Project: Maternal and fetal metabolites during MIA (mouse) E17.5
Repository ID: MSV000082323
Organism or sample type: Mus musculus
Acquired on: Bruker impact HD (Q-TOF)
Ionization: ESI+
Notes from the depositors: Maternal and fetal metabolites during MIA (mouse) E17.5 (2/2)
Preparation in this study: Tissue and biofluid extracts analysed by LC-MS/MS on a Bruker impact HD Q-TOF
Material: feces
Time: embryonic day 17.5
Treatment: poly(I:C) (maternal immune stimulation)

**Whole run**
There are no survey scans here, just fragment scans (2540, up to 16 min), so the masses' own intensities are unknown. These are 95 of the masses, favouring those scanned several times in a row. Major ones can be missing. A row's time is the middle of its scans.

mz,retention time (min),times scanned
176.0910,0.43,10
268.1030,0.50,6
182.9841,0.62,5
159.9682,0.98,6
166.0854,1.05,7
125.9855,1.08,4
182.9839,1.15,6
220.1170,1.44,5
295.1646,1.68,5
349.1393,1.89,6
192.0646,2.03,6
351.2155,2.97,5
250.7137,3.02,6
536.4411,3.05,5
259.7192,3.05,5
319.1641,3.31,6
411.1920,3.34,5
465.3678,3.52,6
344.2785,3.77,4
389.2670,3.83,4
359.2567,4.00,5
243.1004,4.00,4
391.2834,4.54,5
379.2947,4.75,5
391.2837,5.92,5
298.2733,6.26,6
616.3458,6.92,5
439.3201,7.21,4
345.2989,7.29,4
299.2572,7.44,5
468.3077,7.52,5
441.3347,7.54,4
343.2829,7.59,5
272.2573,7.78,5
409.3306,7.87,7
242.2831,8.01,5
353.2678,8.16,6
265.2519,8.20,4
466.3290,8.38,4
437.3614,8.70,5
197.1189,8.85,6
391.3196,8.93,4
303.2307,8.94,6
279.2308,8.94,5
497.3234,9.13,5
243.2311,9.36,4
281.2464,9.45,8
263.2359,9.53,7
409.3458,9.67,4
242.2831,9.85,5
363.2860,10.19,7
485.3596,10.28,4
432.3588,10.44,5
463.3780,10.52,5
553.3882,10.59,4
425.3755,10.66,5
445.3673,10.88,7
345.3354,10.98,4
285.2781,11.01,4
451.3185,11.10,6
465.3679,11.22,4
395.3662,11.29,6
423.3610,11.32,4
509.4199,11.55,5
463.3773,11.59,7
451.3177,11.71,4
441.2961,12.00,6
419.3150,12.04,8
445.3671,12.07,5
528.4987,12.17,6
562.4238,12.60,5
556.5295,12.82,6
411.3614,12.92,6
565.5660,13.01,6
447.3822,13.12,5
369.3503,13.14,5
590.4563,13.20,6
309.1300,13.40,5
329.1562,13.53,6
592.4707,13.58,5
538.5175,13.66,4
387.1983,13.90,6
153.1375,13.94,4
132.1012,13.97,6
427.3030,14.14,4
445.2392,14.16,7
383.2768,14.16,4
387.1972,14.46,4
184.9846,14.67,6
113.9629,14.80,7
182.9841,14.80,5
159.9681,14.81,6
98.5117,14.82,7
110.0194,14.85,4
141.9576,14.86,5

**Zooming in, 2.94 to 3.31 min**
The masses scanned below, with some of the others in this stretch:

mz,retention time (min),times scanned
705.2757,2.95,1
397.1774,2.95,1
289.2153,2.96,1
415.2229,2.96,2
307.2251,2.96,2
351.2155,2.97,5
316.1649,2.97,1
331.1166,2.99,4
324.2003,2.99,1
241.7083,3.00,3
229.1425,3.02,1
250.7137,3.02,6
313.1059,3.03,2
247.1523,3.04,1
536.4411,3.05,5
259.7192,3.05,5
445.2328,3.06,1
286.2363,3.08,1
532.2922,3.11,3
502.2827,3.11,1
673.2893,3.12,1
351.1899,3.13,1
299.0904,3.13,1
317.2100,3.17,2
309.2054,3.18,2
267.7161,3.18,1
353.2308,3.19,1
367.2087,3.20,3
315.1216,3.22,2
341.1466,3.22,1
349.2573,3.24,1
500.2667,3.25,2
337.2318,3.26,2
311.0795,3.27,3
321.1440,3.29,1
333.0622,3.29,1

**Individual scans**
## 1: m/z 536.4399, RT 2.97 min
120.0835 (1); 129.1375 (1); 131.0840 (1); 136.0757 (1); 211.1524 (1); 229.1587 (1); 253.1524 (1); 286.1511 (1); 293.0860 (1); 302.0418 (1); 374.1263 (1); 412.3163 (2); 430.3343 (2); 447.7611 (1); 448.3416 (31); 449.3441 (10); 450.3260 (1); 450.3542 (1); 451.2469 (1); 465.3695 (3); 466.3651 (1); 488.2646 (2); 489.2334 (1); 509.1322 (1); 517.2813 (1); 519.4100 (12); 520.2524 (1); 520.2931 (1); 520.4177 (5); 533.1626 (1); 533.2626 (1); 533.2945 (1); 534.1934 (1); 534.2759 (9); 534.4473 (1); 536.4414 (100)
C31H58N3O4+; most likely C31H57N3O4 as [M+H]+. No structure assigned.
Peaks: 412.3163 C22H42N3O4+; 448.3416 C27H46NO4+ (C4H12N2 lost); 519.4100 C31H55N2O4+ (NH3 lost); 520.4177 C31H56N2O4+•; 536.4414 precursor
Chance of each structure for C31H57N3O4 [M+H]+: CC(CCC(=O)NCCCNCCCCN)C1CCC2C3C(O)C(O)C4CC(O)CCC4(C)C3CCC12C (in silico): 0.13; Spermidine-CA, CC(CCC(=O)NCCCNCCCCN)C1CCC2C3C(O)CC4CC(O)CCC4(C)C3CC(O)C12C (in silico): 0.03; not listed: 0.84

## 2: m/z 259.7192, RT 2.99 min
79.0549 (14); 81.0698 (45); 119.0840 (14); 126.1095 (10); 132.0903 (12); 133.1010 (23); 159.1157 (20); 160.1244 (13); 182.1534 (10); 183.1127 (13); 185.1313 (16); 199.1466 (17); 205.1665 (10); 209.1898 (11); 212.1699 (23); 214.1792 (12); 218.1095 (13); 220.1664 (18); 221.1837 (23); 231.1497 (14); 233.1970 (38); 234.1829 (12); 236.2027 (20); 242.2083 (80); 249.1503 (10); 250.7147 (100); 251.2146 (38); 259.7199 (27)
Unassigned.

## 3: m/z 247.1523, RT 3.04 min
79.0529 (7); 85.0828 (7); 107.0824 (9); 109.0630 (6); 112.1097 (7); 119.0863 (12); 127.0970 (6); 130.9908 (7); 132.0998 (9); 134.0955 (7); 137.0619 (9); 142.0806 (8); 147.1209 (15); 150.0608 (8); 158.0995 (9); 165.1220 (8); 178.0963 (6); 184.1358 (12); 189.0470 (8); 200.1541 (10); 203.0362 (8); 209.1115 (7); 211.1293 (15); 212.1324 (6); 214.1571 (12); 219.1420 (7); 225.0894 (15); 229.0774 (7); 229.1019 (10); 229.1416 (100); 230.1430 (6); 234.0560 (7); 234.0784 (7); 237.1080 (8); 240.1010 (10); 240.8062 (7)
Best ion formula, uncertain: C12H23O5+. A better scan would help confirm this.
Peaks: 79.0529 C6H7+; 229.1416 C12H21O4+ (H2O lost)

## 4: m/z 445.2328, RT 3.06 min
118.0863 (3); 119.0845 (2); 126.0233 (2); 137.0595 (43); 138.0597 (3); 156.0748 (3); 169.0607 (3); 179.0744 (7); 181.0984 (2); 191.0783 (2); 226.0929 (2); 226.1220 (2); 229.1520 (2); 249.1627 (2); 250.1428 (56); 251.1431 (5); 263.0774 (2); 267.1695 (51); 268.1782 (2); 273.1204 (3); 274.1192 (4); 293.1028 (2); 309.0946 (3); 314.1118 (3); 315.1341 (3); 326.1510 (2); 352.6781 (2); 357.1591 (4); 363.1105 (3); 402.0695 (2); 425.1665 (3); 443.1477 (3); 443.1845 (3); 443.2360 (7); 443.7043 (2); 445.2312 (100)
[M+H]+ of C24H32N2O6; best candidate, uncertain: JBIR-94, COc1cc(CCC(=O)NCCCCNC(=O)CCc2ccc(O)c(OC)c2)ccc1O. Likely class: Phenols.
Peaks: 118.0863 C5H12NO2+; 119.0845 C9H11+; 137.0595 C8H9O2+; 169.0607 C7H9N2O3+; 229.1520 C11H21N2O3+; 249.1627 C19H21+; 250.1428 C14H20NO3+; 267.1695 C14H23N2O3+; 273.1204 C15H17N2O3+; 326.1510 C23H20NO+; 357.1591 C23H21N2O2+; 445.2312 precursor
Chance of each structure for C24H32N2O6 [M+H]+: JBIR-94, COc1cc(CCC(=O)NCCCCNC(=O)CCc2ccc(O)c(OC)c2)ccc1O: 0.50; not listed: 0.50

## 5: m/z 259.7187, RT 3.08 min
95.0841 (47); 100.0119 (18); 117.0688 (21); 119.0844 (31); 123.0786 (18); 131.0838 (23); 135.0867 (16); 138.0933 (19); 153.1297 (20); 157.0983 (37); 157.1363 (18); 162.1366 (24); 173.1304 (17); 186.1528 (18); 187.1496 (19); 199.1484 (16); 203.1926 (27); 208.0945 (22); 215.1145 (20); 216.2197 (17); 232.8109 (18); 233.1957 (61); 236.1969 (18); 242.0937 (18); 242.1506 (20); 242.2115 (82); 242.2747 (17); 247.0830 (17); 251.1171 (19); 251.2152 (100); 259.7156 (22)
No confident match or formula.

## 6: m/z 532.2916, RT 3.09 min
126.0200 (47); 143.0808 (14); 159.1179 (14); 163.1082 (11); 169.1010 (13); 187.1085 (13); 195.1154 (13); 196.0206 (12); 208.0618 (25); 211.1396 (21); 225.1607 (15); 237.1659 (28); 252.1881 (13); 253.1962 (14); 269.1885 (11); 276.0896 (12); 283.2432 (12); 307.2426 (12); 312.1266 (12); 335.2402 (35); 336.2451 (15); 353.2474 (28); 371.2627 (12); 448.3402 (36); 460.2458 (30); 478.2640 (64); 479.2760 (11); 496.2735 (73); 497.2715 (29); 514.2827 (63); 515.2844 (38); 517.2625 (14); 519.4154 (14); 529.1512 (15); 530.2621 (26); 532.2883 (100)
Best ion formula, uncertain: C26H46NO8S+. A better scan would help confirm this.

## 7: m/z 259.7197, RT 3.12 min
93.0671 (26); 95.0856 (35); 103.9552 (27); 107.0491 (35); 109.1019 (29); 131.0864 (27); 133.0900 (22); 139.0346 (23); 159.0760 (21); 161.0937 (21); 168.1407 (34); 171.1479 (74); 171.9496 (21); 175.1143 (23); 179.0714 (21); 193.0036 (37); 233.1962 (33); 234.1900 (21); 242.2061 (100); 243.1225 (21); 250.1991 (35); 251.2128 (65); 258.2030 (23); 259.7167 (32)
Unassigned.

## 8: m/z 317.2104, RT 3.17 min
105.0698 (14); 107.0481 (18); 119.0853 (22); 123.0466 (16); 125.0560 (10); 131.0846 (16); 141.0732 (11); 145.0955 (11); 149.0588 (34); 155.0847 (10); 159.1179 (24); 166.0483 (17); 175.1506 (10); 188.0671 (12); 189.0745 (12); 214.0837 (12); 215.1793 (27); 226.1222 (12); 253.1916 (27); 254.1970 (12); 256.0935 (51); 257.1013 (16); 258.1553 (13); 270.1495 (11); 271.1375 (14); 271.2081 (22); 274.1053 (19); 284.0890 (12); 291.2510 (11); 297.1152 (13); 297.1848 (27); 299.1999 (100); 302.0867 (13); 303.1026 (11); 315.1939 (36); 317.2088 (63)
C20H29O3+; most likely C20H28O3 as [M+H]+. No structure assigned.

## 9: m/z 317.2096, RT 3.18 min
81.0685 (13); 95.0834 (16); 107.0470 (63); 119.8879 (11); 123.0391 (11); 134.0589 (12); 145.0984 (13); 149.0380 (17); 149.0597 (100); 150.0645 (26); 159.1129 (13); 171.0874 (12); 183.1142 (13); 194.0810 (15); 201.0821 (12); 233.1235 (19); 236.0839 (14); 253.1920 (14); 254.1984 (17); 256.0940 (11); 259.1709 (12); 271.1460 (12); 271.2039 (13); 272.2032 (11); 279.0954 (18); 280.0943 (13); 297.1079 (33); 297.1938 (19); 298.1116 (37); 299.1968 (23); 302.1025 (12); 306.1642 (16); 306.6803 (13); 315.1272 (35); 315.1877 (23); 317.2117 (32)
C20H29O3+; most likely C20H28O3 as [M+H]+. No structure assigned. Some main peaks are unassigned, so the spectrum may be mixed.

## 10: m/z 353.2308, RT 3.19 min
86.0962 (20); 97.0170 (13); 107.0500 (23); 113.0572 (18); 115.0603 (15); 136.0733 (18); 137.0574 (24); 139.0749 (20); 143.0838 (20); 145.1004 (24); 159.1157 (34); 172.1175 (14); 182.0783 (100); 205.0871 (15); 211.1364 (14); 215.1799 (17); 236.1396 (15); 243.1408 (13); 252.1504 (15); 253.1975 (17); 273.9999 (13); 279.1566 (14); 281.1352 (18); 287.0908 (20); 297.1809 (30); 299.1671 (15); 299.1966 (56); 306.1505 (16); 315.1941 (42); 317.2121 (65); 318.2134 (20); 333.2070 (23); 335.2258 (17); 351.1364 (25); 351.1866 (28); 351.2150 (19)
Small ions: 159.1157 C12H15+, 145.1004 C11H13+, 86.0962 C5H12N+.

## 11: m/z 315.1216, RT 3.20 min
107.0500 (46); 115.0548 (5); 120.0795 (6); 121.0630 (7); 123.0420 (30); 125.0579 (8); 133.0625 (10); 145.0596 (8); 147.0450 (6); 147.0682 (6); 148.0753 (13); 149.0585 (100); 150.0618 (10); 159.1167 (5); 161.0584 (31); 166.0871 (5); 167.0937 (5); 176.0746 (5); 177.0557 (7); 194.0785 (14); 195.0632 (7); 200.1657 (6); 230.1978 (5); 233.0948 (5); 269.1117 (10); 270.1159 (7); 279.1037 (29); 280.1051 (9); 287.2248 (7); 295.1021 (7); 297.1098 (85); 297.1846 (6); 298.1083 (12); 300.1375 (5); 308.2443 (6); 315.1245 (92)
Neutral losses: H2O to 297.1098. Small ions: 159.1167 C12H15+, 145.0596 C5H9N2O3+, 120.0795 C8H10N+.

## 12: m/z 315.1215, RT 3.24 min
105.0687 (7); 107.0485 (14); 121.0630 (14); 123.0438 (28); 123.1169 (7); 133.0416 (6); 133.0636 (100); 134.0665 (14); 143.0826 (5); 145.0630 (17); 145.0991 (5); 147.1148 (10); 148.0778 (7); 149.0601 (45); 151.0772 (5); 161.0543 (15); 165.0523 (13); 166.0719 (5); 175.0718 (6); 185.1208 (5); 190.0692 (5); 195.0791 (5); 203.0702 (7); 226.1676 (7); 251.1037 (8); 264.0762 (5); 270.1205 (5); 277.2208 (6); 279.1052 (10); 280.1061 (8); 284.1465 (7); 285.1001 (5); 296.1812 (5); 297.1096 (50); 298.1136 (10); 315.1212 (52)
C18H19O5+; most likely C18H18O5 as [M+H]+. No structure assigned. Likely class: Furanoid lignans.
Peaks: 105.0687 C8H9+; 107.0485 C7H7O+; 123.0438 C7H7O2+; 133.0636 C9H9O+; 145.0630 C10H9O+; 195.0791 C14H11O+; 203.0702 C12H11O3+; 251.1037 C17H15O2+ (CH2O2 + H2O lost); 297.1096 C18H17O4+ (H2O lost); 315.1212 precursor
Chance of each structure for C18H18O5 [M+H]+: 5-Hydroxyenterolactone, O=C1OCC(Cc2cccc(O)c2)C1Cc1cc(O)cc(O)c1: 0.26; 4'-Hydroxyenterolactone, O=C1OCC(Cc2ccc(O)c(O)c2)C1Cc1cccc(O)c1: 0.10; 4-Hydroxyenterolactone, O=C1OCC(Cc2cccc(O)c2)C1Cc1ccc(O)c(O)c1: 0.08; 6'-Hydroxyenterolactone, O=C1OCC(Cc2cc(O)ccc2O)C1Cc1cccc(O)c1: 0.04; 6-Hydroxyenterolactone, O=C1OCC(Cc2cccc(O)c2)C1Cc1cc(O)ccc1O: 0.04; not listed: 0.48

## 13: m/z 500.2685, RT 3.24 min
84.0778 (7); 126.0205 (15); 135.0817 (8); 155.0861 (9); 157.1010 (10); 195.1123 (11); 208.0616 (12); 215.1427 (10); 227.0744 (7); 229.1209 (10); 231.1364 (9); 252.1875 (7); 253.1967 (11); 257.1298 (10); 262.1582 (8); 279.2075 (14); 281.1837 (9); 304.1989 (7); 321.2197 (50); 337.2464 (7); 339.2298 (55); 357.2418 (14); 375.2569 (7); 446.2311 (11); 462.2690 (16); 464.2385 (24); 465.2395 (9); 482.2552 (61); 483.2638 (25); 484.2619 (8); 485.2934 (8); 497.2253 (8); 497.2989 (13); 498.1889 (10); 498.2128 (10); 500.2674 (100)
Best ion formula, uncertain: C25H42NO7S+.
Peaks: 126.0205 C2H8NO3S+; 157.1010 C12H13+; 208.0616 C7H14NO4S+; 215.1427 C15H19O+; 227.0744 C14H13NS+•; 229.1209 C15H17O2+; 231.1364 C15H19O2+; 253.1967 C16H29S+; 257.1298 C20H17+; 262.1582 C19H20N+; 321.2197 C23H29O+; 339.2298 C23H31O2+; 482.2552 C25H40NO6S+ (H2O lost); 483.2638 C25H41NO6S+•; 500.2674 precursor

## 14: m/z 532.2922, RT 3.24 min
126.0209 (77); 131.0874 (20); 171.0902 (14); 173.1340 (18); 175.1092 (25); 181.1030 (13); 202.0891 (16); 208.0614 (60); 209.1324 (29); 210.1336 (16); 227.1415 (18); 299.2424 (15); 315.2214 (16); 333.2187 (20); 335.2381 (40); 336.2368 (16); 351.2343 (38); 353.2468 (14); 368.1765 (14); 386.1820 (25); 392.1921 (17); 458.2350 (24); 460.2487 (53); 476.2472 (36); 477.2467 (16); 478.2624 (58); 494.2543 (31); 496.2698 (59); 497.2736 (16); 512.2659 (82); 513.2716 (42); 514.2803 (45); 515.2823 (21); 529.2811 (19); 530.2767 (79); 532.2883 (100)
Best ion formula, uncertain: C26H46NO8S+. Likely class: Steroids and steroid derivatives.
Peaks: 126.0209 C2H8NO3S+; 131.0874 C7H15S+; 173.1340 C10H21S+; 181.1030 C11H17S+; 202.0891 C9H16NO2S+; 208.0614 C7H14NO4S+; 209.1324 C16H17+; 210.1336 C8H20NO5+; 227.1415 C16H19O+; 333.2187 C24H29O+; 335.2381 C21H35OS+; 336.2368 C16H34NO6+; 368.1765 C23H28O2S+•; 386.1820 C15H32NO8S+; 460.2487 C26H38NO4S+; 477.2467 C23H41O8S+ (C3H5N lost); 478.2624 C26H40NO5S+ (3 H2O lost); 496.2698 C26H42NO6S+ (2 H2O lost); 513.2716 C26H43NO7S+•; 514.2803 C26H44NO7S+ (H2O lost); 532.2883 precursor
Chance of each structure for C26H45NO8S [M+H]+: CCC12CCC(O)CC1C(O)C(O)C1C3CCC(C(C)CCC(=O)NCCS(=O)(=O)O)C3C(O)CC12: 0.15; CC(CCC(=O)NCCS(=O)(=O)O)C1CCC2(O)C3C(O)CC4CC(O)CC(O)C4(C)C3CCC12C: 0.15; CC(CCC(=O)NCCS(=O)(=O)O)C1CCC2C3C(O)C(O)C4CC(O)CCC4(C)C3CC(O)C12C (in silico): 0.03; not listed: 0.67

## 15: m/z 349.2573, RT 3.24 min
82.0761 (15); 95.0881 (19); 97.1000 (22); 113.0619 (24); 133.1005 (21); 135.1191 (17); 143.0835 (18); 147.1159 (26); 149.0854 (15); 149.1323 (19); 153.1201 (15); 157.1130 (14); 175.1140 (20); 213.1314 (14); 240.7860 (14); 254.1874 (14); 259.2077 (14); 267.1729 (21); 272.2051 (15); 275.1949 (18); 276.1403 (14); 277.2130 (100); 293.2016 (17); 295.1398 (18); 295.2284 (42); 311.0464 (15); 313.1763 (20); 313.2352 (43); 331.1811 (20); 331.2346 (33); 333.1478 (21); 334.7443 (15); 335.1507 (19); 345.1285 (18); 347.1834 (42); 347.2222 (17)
Best ion formula, uncertain: C18H37O6+. Some main peaks are unassigned, so the spectrum may be mixed.

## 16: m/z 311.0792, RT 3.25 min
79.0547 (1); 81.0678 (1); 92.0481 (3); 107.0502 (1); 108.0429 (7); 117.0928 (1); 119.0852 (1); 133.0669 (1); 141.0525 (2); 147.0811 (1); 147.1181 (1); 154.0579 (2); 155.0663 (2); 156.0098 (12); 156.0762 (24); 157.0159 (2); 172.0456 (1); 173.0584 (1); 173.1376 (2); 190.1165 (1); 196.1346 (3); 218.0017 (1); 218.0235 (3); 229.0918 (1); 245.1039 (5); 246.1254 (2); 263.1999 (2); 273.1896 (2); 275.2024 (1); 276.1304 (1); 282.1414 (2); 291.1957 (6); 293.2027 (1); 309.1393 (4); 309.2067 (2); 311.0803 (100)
[M+H]+ of C12H14N4O4S, probably Sulfadimethoxine, COc1cc(NS(=O)(=O)c2ccc(N)cc2)nc(OC)n1. Likely class: Benzene and substituted derivatives. A better scan would help confirm this.
Peaks: 79.0547 C6H7+; 92.0481 C6H6N+ (piece *c1ccc(N)cc1); 108.0429 C6H6NO+; 119.0852 C9H11+; 156.0098 C6H6NO2S+ (piece *S(=O)(=O)c1ccc(N)cc1); 156.0762 C6H10N3O2+ (piece *Nc1cc(OC)nc(OC)n1); 218.0235 C9H6N4OS+•; 229.0918 C8H13N4O4+ (C4H2S lost); 311.0803 precursor
Chance of each structure for C12H14N4O4S [M+H]+: Sulfadimethoxine, COc1cc(NS(=O)(=O)c2ccc(N)cc2)nc(OC)n1: 0.74; sulphamoprine, COc1cc(OC)nc(NS(=O)(=O)c2ccc(N)cc2)n1: 0.08; Sulfadoxine, COc1ncnc(NS(=O)(=O)c2ccc(N)cc2)c1OC: 0.05; not listed: 0.13

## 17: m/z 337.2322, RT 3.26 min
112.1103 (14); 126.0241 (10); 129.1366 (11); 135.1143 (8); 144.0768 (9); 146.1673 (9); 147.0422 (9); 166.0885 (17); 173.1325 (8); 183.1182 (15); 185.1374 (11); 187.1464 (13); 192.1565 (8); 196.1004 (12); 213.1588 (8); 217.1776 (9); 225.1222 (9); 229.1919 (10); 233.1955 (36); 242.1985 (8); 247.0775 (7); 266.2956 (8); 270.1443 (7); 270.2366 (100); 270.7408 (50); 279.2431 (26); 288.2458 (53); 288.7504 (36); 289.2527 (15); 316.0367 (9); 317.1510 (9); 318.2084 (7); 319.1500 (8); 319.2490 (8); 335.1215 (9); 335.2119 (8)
Small ions: 173.1325 C13H17+, 112.1103 C7H14N+.

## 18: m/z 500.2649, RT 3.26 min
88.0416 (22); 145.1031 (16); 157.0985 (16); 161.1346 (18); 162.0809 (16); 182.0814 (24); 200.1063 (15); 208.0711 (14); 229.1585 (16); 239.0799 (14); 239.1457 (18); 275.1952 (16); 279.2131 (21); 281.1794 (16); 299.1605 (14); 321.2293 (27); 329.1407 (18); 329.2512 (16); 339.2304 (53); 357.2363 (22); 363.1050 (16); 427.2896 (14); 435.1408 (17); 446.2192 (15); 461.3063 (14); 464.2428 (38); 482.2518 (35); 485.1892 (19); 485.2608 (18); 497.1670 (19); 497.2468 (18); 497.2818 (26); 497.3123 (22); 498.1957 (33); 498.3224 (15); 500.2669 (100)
Candidate ion formulas, none certain: C25H42NO7S+, score 0.40. Neutral losses: H2O to 482.2518, 2 H2O to 464.2428.

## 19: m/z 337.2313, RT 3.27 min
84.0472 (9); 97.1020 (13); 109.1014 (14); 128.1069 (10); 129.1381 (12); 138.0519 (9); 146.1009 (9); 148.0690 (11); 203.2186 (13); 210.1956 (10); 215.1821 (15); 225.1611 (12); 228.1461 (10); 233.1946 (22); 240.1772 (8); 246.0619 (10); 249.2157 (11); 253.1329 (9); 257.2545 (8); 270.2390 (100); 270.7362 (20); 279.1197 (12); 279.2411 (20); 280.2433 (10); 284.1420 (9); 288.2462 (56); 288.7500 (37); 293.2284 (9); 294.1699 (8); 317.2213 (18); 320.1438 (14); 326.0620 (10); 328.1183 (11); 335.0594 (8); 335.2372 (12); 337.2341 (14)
Small ions: 129.1381 C7H17N2+, 128.1069 C7H14NO+, 109.1014 C8H13+.

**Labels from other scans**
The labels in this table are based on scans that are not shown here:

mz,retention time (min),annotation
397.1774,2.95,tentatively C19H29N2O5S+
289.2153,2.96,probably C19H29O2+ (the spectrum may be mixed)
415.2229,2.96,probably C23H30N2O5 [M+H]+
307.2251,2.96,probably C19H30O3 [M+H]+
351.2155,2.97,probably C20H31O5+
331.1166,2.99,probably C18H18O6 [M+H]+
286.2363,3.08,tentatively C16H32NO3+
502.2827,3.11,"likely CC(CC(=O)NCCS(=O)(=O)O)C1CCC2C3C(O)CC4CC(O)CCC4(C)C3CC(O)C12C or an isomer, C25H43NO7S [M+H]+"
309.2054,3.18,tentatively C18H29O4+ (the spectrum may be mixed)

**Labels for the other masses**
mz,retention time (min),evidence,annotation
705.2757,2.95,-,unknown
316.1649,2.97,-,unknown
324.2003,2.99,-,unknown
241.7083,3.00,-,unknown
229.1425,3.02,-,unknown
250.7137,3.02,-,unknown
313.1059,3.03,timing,probably [M+H-H2O]+ of the molecule that gives 331.1166 (C18H18O6)
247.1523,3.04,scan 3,tentatively C12H23O5+
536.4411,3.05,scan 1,probably C31H57N3O4 [M+H]+
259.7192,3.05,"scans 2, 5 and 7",unknown
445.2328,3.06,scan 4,"tentatively JBIR-94, C24H32N2O6 [M+H]+"
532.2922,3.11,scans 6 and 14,tentatively C26H46NO8S+
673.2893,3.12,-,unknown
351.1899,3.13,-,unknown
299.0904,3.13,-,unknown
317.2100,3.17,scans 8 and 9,probably C20H28O3 [M+H]+
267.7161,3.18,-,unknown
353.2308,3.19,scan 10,unknown
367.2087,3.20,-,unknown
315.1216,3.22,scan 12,probably C18H18O5 [M+H]+
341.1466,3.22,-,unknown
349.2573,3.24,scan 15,tentatively C18H37O6+ (the spectrum may be mixed)
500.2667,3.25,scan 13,tentatively C25H42NO7S+
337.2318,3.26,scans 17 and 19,unknown
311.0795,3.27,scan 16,"likely Sulfadimethoxine, C12H14N4O4S [M+H]+, often an added standard"
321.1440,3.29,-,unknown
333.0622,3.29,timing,"probably [M+Na]+ of the molecule that gives 311.0795 (likely Sulfadimethoxine), often an added standard"

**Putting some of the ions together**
- At 2.99 min, 2 masses probably come from one molecule, C18H18O6: 331.1166 [M+H]+ and 313.1059 [M+H-H2O]+.
- At 3.27 min, 2 masses probably come from one molecule, likely Sulfadimethoxine (C12H14N4O4S), often an added standard: 311.0795 [M+H]+ and 333.0622 [M+Na]+.